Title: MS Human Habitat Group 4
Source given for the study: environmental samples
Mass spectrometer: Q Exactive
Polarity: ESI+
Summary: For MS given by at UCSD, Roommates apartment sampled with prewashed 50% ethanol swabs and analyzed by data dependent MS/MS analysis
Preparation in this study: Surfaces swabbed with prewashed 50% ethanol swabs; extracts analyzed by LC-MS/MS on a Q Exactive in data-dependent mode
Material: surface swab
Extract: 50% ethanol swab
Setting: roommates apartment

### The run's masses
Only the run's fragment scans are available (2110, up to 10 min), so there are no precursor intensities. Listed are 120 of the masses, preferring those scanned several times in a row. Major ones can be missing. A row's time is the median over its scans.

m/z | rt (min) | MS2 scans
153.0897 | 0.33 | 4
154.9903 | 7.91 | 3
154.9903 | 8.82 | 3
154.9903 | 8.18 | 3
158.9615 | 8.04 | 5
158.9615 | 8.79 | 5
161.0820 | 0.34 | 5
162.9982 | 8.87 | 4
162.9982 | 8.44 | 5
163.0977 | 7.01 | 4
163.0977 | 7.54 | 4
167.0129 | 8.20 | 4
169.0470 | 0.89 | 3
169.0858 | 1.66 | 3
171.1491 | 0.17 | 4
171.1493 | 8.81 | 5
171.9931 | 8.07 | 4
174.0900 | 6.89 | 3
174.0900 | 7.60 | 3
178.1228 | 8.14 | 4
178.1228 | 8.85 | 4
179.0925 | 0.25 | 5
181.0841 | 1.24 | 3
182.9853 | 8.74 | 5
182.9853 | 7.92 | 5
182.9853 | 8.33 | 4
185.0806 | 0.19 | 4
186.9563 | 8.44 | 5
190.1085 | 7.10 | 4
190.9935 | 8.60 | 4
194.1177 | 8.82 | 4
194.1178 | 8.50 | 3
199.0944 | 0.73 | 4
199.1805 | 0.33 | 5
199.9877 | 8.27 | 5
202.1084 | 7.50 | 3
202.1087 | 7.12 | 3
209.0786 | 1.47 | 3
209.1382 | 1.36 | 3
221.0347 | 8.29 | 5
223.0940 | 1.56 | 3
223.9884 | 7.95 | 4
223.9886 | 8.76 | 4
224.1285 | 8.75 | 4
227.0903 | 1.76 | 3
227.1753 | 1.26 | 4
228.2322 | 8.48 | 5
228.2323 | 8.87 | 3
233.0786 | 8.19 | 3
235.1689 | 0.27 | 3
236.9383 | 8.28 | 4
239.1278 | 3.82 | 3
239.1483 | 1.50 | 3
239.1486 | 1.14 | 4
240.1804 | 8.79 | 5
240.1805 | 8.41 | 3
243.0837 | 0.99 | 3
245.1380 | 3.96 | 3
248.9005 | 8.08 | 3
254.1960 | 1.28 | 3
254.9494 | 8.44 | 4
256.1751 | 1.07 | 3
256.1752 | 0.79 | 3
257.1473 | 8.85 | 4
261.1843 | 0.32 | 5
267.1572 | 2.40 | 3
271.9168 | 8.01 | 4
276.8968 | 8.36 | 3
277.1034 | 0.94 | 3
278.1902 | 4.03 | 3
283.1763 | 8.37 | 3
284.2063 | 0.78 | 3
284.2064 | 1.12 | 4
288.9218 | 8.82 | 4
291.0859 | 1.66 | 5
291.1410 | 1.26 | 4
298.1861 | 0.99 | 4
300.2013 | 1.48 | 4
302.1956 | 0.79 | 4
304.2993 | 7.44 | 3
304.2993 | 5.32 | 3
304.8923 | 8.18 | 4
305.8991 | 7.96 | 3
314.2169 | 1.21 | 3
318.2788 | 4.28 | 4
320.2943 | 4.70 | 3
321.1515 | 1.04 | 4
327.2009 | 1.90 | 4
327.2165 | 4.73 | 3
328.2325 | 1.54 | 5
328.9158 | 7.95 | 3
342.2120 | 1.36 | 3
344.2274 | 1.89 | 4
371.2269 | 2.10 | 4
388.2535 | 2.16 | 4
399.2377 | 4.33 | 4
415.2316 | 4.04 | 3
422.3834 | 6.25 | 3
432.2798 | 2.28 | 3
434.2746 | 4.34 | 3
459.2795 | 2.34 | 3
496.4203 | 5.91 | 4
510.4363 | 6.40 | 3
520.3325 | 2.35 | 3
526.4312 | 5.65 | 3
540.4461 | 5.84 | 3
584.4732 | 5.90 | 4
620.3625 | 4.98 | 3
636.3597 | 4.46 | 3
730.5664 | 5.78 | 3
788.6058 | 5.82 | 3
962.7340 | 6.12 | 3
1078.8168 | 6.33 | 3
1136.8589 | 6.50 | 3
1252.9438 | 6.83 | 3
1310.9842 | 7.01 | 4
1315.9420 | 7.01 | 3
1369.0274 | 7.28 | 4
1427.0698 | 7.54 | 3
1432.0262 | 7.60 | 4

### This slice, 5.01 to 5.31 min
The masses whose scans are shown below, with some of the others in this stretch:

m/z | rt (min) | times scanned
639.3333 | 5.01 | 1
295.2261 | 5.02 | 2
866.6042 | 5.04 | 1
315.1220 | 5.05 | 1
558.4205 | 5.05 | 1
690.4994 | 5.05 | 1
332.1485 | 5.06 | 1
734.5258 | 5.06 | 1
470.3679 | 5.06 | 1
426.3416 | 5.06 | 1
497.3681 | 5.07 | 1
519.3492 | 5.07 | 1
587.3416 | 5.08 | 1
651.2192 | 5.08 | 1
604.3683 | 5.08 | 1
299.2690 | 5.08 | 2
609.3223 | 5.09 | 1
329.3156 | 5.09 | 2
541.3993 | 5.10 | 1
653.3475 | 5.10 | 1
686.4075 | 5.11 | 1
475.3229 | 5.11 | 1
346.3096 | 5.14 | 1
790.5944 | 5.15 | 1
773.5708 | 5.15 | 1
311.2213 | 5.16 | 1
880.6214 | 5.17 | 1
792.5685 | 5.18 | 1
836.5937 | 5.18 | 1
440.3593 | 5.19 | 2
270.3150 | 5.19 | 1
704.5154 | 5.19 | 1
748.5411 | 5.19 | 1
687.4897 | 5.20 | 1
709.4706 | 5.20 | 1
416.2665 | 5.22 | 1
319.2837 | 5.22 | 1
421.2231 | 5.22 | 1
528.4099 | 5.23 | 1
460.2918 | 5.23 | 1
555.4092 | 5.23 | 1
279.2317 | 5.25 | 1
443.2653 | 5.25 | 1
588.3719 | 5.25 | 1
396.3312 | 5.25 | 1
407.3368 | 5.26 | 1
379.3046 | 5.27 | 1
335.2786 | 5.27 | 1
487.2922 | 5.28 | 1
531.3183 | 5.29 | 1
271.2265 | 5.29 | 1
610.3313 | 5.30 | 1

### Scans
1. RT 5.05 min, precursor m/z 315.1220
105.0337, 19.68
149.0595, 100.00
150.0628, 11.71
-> Likely Diethylene glycol dibenzoate, O=C(OCCOCCOC(=O)c1ccccc1)c1ccccc1 or a close isomer (C18H18O5, [M+H]+). Confidence 0.89.
Candidates for C18H18O5 [M+H]+, with the chance of each:
Diethylene glycol dibenzoate, O=C(OCCOCCOC(=O)c1ccccc1)c1ccccc1 (42%)
not listed (58%)
Peaks:
105.0337 C7H5O+
149.0595 C9H9O2+

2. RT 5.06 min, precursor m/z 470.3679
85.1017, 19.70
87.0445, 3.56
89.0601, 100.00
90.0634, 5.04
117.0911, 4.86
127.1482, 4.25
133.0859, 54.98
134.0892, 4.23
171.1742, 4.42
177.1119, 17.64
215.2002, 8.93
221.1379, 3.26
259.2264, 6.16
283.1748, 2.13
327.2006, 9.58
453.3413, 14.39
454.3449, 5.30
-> Tentatively CCCCCCCCCOCCOCCOCCOCCOCCOCCOCCO (C23H48O8, [M+NH4]+). Confidence 0.62. Likely class: Organooxygen compounds.
Candidates for C23H48O8 [M+NH4]+, with the chance of each:
CCCCCCCCCOCCOCCOCCOCCOCCOCCOCCO (62%)
not listed (38%)
Peaks:
85.1017 C6H13+
89.0601 C4H9O2+
117.0911 C6H13O2+
127.1482 C9H19+
171.1742 C11H23O+
215.2002 C13H27O2+
327.2006 C14H31O8+
453.3413 C23H49O8+

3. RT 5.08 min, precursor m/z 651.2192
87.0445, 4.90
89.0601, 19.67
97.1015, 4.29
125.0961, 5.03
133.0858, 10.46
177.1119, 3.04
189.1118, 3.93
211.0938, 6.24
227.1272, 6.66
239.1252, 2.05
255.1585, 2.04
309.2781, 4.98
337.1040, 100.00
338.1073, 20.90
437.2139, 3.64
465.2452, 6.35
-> Appears at about the same time as scan 1, and together they fit one molecule, C18H18O5, as [M+H]+ there and [2M+Na]+ here. That would make the ion C36H36NaO10+.
Peaks:
87.0445 C4H7O2+
97.1015 C7H13+
125.0961 C8H13O+
211.0938 C9H16NaO4+
227.1272 C12H19O4+
337.1040 C18H18NaO5+

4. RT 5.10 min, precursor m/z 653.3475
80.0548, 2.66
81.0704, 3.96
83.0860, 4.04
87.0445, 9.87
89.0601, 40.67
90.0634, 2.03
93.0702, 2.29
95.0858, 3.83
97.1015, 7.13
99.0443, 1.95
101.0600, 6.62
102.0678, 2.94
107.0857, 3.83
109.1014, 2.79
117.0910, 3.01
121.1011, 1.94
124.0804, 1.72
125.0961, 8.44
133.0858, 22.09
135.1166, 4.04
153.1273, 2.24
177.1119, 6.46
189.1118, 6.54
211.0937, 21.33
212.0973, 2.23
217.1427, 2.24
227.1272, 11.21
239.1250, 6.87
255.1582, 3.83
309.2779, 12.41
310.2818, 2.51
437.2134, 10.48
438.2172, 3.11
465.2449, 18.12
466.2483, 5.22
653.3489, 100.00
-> Ion C32H54NaO12+, likely [M+Na]+ of C32H54O12; structure open. This scan alone may not settle the call. Confidence 0.70.
Peaks:
81.0704 C6H9+
83.0860 C6H11+
87.0445 C4H7O2+
89.0601 C4H9O2+
93.0702 C7H9+
95.0858 C7H11+
97.1015 C7H13+
99.0443 C5H7O2+
101.0600 C5H9O2+
107.0857 C8H11+
109.1014 C8H13+
117.0910 C6H13O2+
121.1011 C9H13+
125.0961 C8H13O+
135.1166 C10H15+
153.1273 C10H17O+
189.1118 C9H17O4+
211.0937 C9H16NaO4+
217.1427 C11H21O4+
227.1272 C12H19O4+
239.1250 C11H20NaO4+
255.1582 C14H23O4+
437.2134 C21H34NaO8+
465.2449 C23H38NaO8+
653.3489 precursor

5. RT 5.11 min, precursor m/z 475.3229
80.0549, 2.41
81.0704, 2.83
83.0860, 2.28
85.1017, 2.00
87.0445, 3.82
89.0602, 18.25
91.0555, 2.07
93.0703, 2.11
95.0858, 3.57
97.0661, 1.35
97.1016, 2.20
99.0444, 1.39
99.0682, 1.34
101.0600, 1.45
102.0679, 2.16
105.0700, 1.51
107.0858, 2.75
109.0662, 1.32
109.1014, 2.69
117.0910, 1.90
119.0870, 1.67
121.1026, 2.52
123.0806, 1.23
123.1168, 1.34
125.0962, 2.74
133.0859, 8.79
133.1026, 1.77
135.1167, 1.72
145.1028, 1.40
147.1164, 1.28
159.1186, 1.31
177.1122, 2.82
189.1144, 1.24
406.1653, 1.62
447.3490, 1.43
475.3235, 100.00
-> Comes out with scan 2, and the two masses fit one molecule, C23H48O8, as [M+NH4]+ there and [M+Na]+ here. The ion is then C23H48NaO8+.
Peaks:
81.0704 C6H9+
83.0860 C6H11+
85.1017 C6H13+
87.0445 C4H7O2+
89.0602 C4H9O2+
93.0703 C7H9+
95.0858 C7H11+
97.1016 C7H13+
99.0444 C5H7O2+
101.0600 C5H9O2+
105.0700 C8H9+
107.0858 C8H11+
109.1014 C8H13+
117.0910 C6H13O2+
123.0806 C8H11O+
123.1168 C9H15+
125.0962 C8H13O+
135.1167 C10H15+
147.1164 C11H15+
475.3235 precursor

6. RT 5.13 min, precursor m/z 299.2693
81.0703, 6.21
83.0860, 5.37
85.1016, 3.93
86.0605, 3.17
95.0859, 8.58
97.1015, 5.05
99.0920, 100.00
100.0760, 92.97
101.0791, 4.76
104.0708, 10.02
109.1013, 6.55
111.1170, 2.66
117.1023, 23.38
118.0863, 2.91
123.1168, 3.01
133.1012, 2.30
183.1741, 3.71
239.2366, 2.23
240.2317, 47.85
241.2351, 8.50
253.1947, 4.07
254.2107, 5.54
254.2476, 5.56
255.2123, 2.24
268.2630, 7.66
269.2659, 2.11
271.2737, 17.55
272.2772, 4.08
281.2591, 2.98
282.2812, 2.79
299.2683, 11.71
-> Ion C17H35N2O2+, likely [M+H]+ of C17H34N2O2; structure open. Confidence 0.92.
Candidates for C17H34N2O2 [M+H]+, with the chance of each:
CCCCCCCCCCCC(=O)NCCCN(C)C=O (in silico) (8%)
CCCCCCCCCCCC(=O)NCCCCNC=O (in silico) (3%)
not listed (89%)
Peaks:
81.0703 C6H9+
83.0860 C6H11+
95.0859 C7H11+
97.1015 C7H13+
99.0920 C5H11N2+
100.0760 C5H10NO+
104.0708 C4H10NO2+
109.1013 C8H13+
117.1023 C5H13N2O+
240.2317 C15H30NO+
254.2107 C15H28NO2+
254.2476 C16H32NO+
271.2737 C16H35N2O+
299.2683 precursor

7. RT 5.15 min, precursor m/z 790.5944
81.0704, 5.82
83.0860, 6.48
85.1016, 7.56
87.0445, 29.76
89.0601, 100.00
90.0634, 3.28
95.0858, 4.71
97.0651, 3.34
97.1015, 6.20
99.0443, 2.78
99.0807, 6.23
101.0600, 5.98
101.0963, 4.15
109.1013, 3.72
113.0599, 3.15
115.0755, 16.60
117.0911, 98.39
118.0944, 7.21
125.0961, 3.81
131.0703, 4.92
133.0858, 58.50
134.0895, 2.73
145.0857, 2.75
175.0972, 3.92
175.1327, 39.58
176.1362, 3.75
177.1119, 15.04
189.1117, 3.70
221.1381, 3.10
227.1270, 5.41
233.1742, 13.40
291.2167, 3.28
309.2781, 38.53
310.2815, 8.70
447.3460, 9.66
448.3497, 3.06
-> Small ions: 117.0911 C6H13O2+, 115.0755 C6H11O2+, 101.0600 C5H9O2+, 99.0807 C6H11O+, 97.1015 C7H13+, 89.0601 C4H9O2+, 87.0445 C4H7O2+, 85.1016 C6H13+, 83.0860 C6H11+, 81.0704 C6H9+. Formula: undetermined. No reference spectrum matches.

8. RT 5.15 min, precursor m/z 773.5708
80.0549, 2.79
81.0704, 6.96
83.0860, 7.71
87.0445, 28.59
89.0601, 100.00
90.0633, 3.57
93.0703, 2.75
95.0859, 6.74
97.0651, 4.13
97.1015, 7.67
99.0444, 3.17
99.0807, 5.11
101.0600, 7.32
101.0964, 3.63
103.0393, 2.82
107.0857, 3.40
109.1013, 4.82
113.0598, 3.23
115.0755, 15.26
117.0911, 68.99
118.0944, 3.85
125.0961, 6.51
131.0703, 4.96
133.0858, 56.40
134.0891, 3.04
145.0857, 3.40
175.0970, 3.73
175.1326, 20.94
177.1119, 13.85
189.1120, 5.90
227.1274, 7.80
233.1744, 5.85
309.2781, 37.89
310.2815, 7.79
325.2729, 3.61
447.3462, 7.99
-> Small ions: 125.0961 C8H13O+, 117.0911 C6H13O2+, 115.0755 C6H11O2+, 101.0600 C5H9O2+, 99.0807 C6H11O+, 97.1015 C7H13+, 95.0859 C7H11+, 89.0601 C4H9O2+, 87.0445 C4H7O2+, 83.0860 C6H11+, 81.0704 C6H9+. Formula: undetermined. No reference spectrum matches.

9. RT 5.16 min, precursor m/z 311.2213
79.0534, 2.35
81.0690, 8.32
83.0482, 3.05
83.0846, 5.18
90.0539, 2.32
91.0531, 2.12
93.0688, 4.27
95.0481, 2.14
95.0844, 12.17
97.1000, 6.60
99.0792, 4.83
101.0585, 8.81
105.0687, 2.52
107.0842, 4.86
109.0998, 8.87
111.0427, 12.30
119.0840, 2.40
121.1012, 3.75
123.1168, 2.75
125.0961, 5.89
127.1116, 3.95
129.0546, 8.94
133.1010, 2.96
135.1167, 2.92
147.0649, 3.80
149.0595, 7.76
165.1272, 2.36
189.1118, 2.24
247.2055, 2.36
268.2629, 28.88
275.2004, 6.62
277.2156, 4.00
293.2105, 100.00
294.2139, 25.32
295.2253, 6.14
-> Ion C18H31O4+, likely [M+H]+ of C18H30O4; structure open. This scan alone may not settle the call. Confidence 0.77.
Peaks:
81.0690 C6H9+
83.0846 C6H11+
125.0961 C8H13O+
129.0546 C6H9O3+
149.0595 C9H9O2+
275.2004 C18H27O2+
293.2105 C18H29O3+

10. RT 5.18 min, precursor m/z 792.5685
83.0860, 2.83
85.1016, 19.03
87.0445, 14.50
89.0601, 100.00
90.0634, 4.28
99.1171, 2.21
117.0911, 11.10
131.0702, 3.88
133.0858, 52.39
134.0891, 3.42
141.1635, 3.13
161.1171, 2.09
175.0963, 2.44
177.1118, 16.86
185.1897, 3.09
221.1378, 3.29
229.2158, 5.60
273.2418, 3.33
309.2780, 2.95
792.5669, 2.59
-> Tentatively CCCCCCCCCCOCCOCCOCCOCCOCCOCCOCCOCCOCCOCCOCCOCCOCCOCCO or a related isomer (C38H78O15, [M+NH4]+). Confidence 0.69. Likely class: Organooxygen compounds.
Peaks:
85.1016 C6H13+
87.0445 C4H7O2+
89.0601 C4H9O2+
117.0911 C6H13O2+
229.2158 C14H29O2+
792.5669 precursor

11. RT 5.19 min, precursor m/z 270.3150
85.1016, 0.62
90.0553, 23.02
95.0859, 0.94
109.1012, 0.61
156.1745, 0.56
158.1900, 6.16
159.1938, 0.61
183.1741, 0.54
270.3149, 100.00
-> Ion formula C18H40N+; adduct and structure open.

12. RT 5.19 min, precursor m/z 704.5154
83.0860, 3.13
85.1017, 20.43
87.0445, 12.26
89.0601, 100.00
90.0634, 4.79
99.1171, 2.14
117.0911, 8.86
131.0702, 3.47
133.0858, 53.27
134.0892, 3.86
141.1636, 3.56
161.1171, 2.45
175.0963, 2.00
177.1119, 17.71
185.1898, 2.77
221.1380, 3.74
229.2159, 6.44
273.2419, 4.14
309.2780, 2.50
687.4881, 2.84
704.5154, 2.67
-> Tentatively CCCCCCCCCCOCCOCCOCCOCCOCCOCCOCCOCCOCCOCCOCCOCCO or a related isomer (C34H70O13, [M+NH4]+). Confidence 0.54. Likely class: Organooxygen compounds.
Peaks:
85.1017 C6H13+
87.0445 C4H7O2+
89.0601 C4H9O2+
117.0911 C6H13O2+
229.2159 C14H29O2+
273.2419 C16H33O3+
704.5154 precursor

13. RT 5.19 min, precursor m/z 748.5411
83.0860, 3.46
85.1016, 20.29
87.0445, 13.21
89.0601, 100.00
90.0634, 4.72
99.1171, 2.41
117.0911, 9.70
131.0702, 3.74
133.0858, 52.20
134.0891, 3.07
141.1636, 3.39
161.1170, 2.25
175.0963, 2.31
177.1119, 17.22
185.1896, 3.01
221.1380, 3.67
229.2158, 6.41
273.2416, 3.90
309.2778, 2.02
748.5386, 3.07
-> Tentatively CCCCCCCCCCOCCOCCOCCOCCOCCOCCOCCOCCOCCOCCOCCOCCOCCO or a related isomer (C36H74O14, [M+NH4]+). Confidence 0.58. Likely class: Organooxygen compounds.
Peaks:
85.1016 C6H13+
87.0445 C4H7O2+
89.0601 C4H9O2+
117.0911 C6H13O2+
229.2158 C14H29O2+
748.5386 precursor

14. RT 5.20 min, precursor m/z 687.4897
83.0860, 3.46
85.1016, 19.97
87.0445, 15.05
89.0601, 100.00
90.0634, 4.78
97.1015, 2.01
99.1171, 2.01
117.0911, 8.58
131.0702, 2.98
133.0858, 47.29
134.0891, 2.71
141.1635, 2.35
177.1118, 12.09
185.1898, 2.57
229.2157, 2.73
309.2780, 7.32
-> Comes out with scan 12, and together they fit one molecule, C34H70O13, as [M+NH4]+ there and [M+H]+ here. Tentatively CCCCCCCCCCOCCOCCOCCOCCOCCOCCOCCOCCOCCOCCOCCOCCO or a related isomer (C34H70O13, [M+H]+). Confidence 0.69.
Peaks:
85.1016 C6H13+
87.0445 C4H7O2+
89.0601 C4H9O2+
117.0911 C6H13O2+
309.2780 C20H37O2+

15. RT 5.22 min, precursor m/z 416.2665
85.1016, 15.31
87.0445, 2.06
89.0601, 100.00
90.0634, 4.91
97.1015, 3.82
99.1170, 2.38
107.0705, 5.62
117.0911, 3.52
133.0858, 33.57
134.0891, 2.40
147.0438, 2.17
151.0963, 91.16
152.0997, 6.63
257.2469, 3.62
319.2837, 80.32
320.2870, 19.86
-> Likely 2-[2-(2-dodecoxyethoxy)ethoxy]ethyl hydrogen sulfate, CCCCCCCCCCCCOCCOCCOCCOS(=O)(=O)O or a close isomer (C18H38O7S, [M+NH4]+). Confidence 0.70. Likely class: Organic sulfuric acids and derivatives.
Peaks:
85.1016 C6H13+
89.0601 C4H9O2+
107.0705 C4H11O3+
151.0963 C6H15O4+
319.2837 C18H39O4+

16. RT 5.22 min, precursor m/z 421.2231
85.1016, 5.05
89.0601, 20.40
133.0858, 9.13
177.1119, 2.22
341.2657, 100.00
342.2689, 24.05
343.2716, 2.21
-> Appears at about the same time as scan 15, and the two masses fit one molecule, C18H38O7S, as [M+NH4]+ there and [M+Na]+ here. Likely 2-[2-(2-dodecoxyethoxy)ethoxy]ethyl hydrogen sulfate, CCCCCCCCCCCCOCCOCCOCCOS(=O)(=O)O or a close isomer (C18H38O7S, [M+Na]+). Confidence 0.71.
Peaks:
85.1016 C6H13+
89.0601 C4H9O2+
341.2657 C18H38NaO4+

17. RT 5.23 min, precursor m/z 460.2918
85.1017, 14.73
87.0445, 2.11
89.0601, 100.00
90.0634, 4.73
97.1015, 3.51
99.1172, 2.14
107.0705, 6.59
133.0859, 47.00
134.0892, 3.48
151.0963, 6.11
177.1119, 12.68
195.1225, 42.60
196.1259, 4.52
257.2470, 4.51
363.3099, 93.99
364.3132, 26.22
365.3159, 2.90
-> Likely CCCCCCCCCCCCOCCOCCOCCOCCOS(=O)(=O)O or a close isomer (C20H42O8S, [M+NH4]+). Confidence 0.75. Likely class: Organic sulfuric acids and derivatives.
Peaks:
85.1017 C6H13+
89.0601 C4H9O2+
107.0705 C4H11O3+
151.0963 C6H15O4+
195.1225 C8H19O5+
257.2470 C16H33O2+
363.3099 C20H43O5+

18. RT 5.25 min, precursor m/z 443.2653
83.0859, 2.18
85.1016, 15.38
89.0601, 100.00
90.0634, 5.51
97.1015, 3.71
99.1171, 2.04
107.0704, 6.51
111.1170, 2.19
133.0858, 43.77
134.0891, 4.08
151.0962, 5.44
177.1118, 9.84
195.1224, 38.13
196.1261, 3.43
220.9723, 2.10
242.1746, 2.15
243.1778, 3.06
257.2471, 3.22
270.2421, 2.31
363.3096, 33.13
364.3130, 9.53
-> Elutes with scan 17, and the two masses fit one molecule, C20H42O8S, as [M+NH4]+ there and [M+H]+ here. Likely CCCCCCCCCCCCOCCOCCOCCOCCOS(=O)(=O)O or a close isomer (C20H42O8S, [M+H]+). Confidence 0.73. Likely class: Organic sulfuric acids and derivatives.
Peaks:
85.1016 C6H13+
89.0601 C4H9O2+
107.0704 C4H11O3+
151.0962 C6H15O4+
195.1224 C8H19O5+
363.3096 C20H43O5+

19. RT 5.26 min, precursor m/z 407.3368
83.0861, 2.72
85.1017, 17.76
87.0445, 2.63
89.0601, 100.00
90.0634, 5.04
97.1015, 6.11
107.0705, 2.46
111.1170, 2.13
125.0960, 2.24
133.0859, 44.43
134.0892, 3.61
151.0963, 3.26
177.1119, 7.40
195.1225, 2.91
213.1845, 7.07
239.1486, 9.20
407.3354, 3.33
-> C22H46O6, [M+H]+: Laureth-5 or an isomer (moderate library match). C(CCCCCCC)CCCCOCCOCCOCCOCCOCCO The spectrum does not place double bonds or branches. (Organic oxygen compounds > Organooxygen compounds).
Peaks:
85.1017 C6H13+
97.1015 C7H13+
111.1170 C8H15+
151.0963 C6H15O4+
195.1225 C8H19O5+
239.1486 C10H23O6+
407.3354 precursor

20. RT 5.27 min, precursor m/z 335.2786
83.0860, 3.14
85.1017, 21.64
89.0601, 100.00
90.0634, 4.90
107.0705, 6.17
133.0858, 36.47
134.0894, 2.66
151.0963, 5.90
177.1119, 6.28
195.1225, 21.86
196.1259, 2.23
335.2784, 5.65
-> Tentatively 2-[2-[2-(2-decoxyethoxy)ethoxy]ethoxy]ethanol, CCCCCCCCCCOCCOCCOCCOCCO or a related isomer (C18H38O5, [M+H]+). Confidence 0.56. Likely class: Organooxygen compounds.
Peaks:
85.1017 C6H13+
107.0705 C4H11O3+
151.0963 C6H15O4+
195.1225 C8H19O5+
335.2784 precursor

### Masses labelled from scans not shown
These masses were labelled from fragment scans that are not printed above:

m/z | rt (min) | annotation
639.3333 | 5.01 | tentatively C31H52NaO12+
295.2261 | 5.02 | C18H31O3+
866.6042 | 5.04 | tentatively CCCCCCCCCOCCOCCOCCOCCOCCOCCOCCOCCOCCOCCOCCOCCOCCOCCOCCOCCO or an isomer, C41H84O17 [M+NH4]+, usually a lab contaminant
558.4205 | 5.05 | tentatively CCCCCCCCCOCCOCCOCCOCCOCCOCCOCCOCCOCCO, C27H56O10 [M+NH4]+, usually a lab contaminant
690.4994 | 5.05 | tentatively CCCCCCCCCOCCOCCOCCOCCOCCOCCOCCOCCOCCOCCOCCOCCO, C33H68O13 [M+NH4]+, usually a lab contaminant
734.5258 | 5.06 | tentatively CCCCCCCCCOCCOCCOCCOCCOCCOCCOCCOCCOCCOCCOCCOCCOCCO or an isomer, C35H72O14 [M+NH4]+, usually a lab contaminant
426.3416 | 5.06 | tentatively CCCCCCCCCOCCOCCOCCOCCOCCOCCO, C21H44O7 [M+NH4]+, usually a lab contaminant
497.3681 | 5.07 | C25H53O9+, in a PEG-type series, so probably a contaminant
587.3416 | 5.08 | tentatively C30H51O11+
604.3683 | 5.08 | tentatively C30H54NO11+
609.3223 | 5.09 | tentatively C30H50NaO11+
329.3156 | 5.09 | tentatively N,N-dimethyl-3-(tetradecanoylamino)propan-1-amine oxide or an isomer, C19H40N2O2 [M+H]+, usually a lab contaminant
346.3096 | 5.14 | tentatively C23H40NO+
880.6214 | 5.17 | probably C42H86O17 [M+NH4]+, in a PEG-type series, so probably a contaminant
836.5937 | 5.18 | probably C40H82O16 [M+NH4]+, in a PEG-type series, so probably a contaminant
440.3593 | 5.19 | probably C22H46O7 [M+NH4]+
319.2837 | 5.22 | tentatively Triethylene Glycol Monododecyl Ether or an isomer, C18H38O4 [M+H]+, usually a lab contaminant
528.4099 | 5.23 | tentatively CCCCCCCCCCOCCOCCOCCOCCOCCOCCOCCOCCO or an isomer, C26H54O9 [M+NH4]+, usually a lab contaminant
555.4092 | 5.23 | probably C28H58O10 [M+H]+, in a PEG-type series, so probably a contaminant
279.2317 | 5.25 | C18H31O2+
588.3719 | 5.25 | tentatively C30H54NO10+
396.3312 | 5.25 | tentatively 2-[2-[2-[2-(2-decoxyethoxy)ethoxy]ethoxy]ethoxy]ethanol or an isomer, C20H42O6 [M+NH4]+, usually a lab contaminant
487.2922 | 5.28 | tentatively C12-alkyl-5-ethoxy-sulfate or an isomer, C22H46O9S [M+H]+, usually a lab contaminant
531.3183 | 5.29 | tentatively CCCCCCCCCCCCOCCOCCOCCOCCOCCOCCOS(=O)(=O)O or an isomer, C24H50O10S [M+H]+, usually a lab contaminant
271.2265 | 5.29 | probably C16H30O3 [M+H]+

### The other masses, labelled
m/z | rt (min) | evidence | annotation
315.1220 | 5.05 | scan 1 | likely Diethylene glycol dibenzoate or an isomer, C18H18O5 [M+H]+, usually a lab contaminant
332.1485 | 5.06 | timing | probably [M+NH4]+ of the molecule that gives 315.1220 (likely Diethylene glycol dibenzoate or an isomer), usually a lab contaminant
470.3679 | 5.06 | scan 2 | tentatively CCCCCCCCCOCCOCCOCCOCCOCCOCCOCCO, C23H48O8 [M+NH4]+, usually a lab contaminant
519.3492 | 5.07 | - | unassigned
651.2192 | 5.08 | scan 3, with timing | probably [2M+Na]+ of the molecule that gives 315.1220 (likely Diethylene glycol dibenzoate or an isomer), usually a lab contaminant
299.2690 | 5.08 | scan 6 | probably C17H34N2O2 [M+H]+
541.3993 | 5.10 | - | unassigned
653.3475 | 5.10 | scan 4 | probably C32H54O12 [M+Na]+
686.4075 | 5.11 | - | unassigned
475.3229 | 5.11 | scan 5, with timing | probably [M+Na]+ of the molecule that gives 470.3679 (tentatively CCCCCCCCCOCCOCCOCCOCCOCCOCCOCCO), usually a lab contaminant
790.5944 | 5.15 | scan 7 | unassigned
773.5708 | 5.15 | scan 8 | unassigned
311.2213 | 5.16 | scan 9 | probably C18H30O4 [M+H]+
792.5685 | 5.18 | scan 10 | tentatively CCCCCCCCCCOCCOCCOCCOCCOCCOCCOCCOCCOCCOCCOCCOCCOCCOCCO or an isomer, C38H78O15 [M+NH4]+, usually a lab contaminant
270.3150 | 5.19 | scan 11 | probably C18H40N+
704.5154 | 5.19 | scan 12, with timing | probably [M+NH4]+ of the molecule that gives 687.4897 (C34H70O13), usually a lab contaminant
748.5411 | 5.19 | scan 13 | tentatively CCCCCCCCCCOCCOCCOCCOCCOCCOCCOCCOCCOCCOCCOCCOCCOCCO or an isomer, C36H74O14 [M+NH4]+, usually a lab contaminant
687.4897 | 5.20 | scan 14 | tentatively CCCCCCCCCCOCCOCCOCCOCCOCCOCCOCCOCCOCCOCCOCCOCCO or an isomer, C34H70O13 [M+H]+, usually a lab contaminant
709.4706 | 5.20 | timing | probably [M+Na]+ of the molecule that gives 687.4897 (C34H70O13), usually a lab contaminant
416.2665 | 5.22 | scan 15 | likely 2-[2-(2-dodecoxyethoxy)ethoxy]ethyl hydrogen sulfate or an isomer, C18H38O7S [M+NH4]+, usually a lab contaminant
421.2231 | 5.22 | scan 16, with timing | probably [M+Na]+ of the molecule that gives 416.2665 (C18H38O7S), usually a lab contaminant
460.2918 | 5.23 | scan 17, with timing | probably [M+NH4]+ of the molecule that gives 443.2653 (likely CCCCCCCCCCCCOCCOCCOCCOCCOS(=O)(=O)O or an isomer), usually a lab contaminant
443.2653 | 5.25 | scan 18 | likely CCCCCCCCCCCCOCCOCCOCCOCCOS(=O)(=O)O or an isomer, C20H42O8S [M+H]+, usually a lab contaminant
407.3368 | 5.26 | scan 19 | tentatively Laureth-5 or an isomer, C22H46O6 [M+H]+, usually a lab contaminant
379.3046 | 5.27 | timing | probably [M+H]+ of the molecule that gives 396.3312 (C20H42O6), usually a lab contaminant
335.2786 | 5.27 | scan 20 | tentatively 2-[2-[2-(2-decoxyethoxy)ethoxy]ethoxy]ethanol or an isomer, C18H38O5 [M+H]+, usually a lab contaminant
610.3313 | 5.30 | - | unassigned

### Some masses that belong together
- At 5.05 min, 3 masses probably come from one molecule, likely Diethylene glycol dibenzoate or an isomer (C18H18O5), usually a lab contaminant: 315.1220 [M+H]+, 332.1485 [M+NH4]+ and 651.2192 [2M+Na]+.
- At 5.06 min, 2 masses probably come from one molecule, tentatively CCCCCCCCCOCCOCCOCCOCCOCCOCCOCCO (C23H48O8), usually a lab contaminant: 470.3679 [M+NH4]+ and 475.3229 [M+Na]+.
- At 5.20 min, 3 masses probably come from one molecule, tentatively CCCCCCCCCCOCCOCCOCCOCCOCCOCCOCCOCCOCCOCCOCCOCCO or an isomer (C34H70O13), usually a lab contaminant: 687.4897 [M+H]+, 709.4706 [M+Na]+ and 704.5154 [M+NH4]+.
- At 5.22 min, 2 masses probably come from one molecule, likely 2-[2-(2-dodecoxyethoxy)ethoxy]ethyl hydrogen sulfate or an isomer (C18H38O7S), usually a lab contaminant: 416.2665 [M+NH4]+ and 421.2231 [M+Na]+.
- At 5.25 min, 2 masses probably come from one molecule, likely CCCCCCCCCCCCOCCOCCOCCOCCOS(=O)(=O)O or an isomer (C20H42O8S), usually a lab contaminant: 443.2653 [M+H]+ and 460.2918 [M+NH4]+.
- At 5.25 min, 2 masses probably come from one molecule, tentatively 2-[2-[2-[2-(2-decoxyethoxy)ethoxy]ethoxy]ethoxy]ethanol or an isomer (C20H42O6), usually a lab contaminant: 396.3312 [M+NH4]+ and 379.3046 [M+H]+.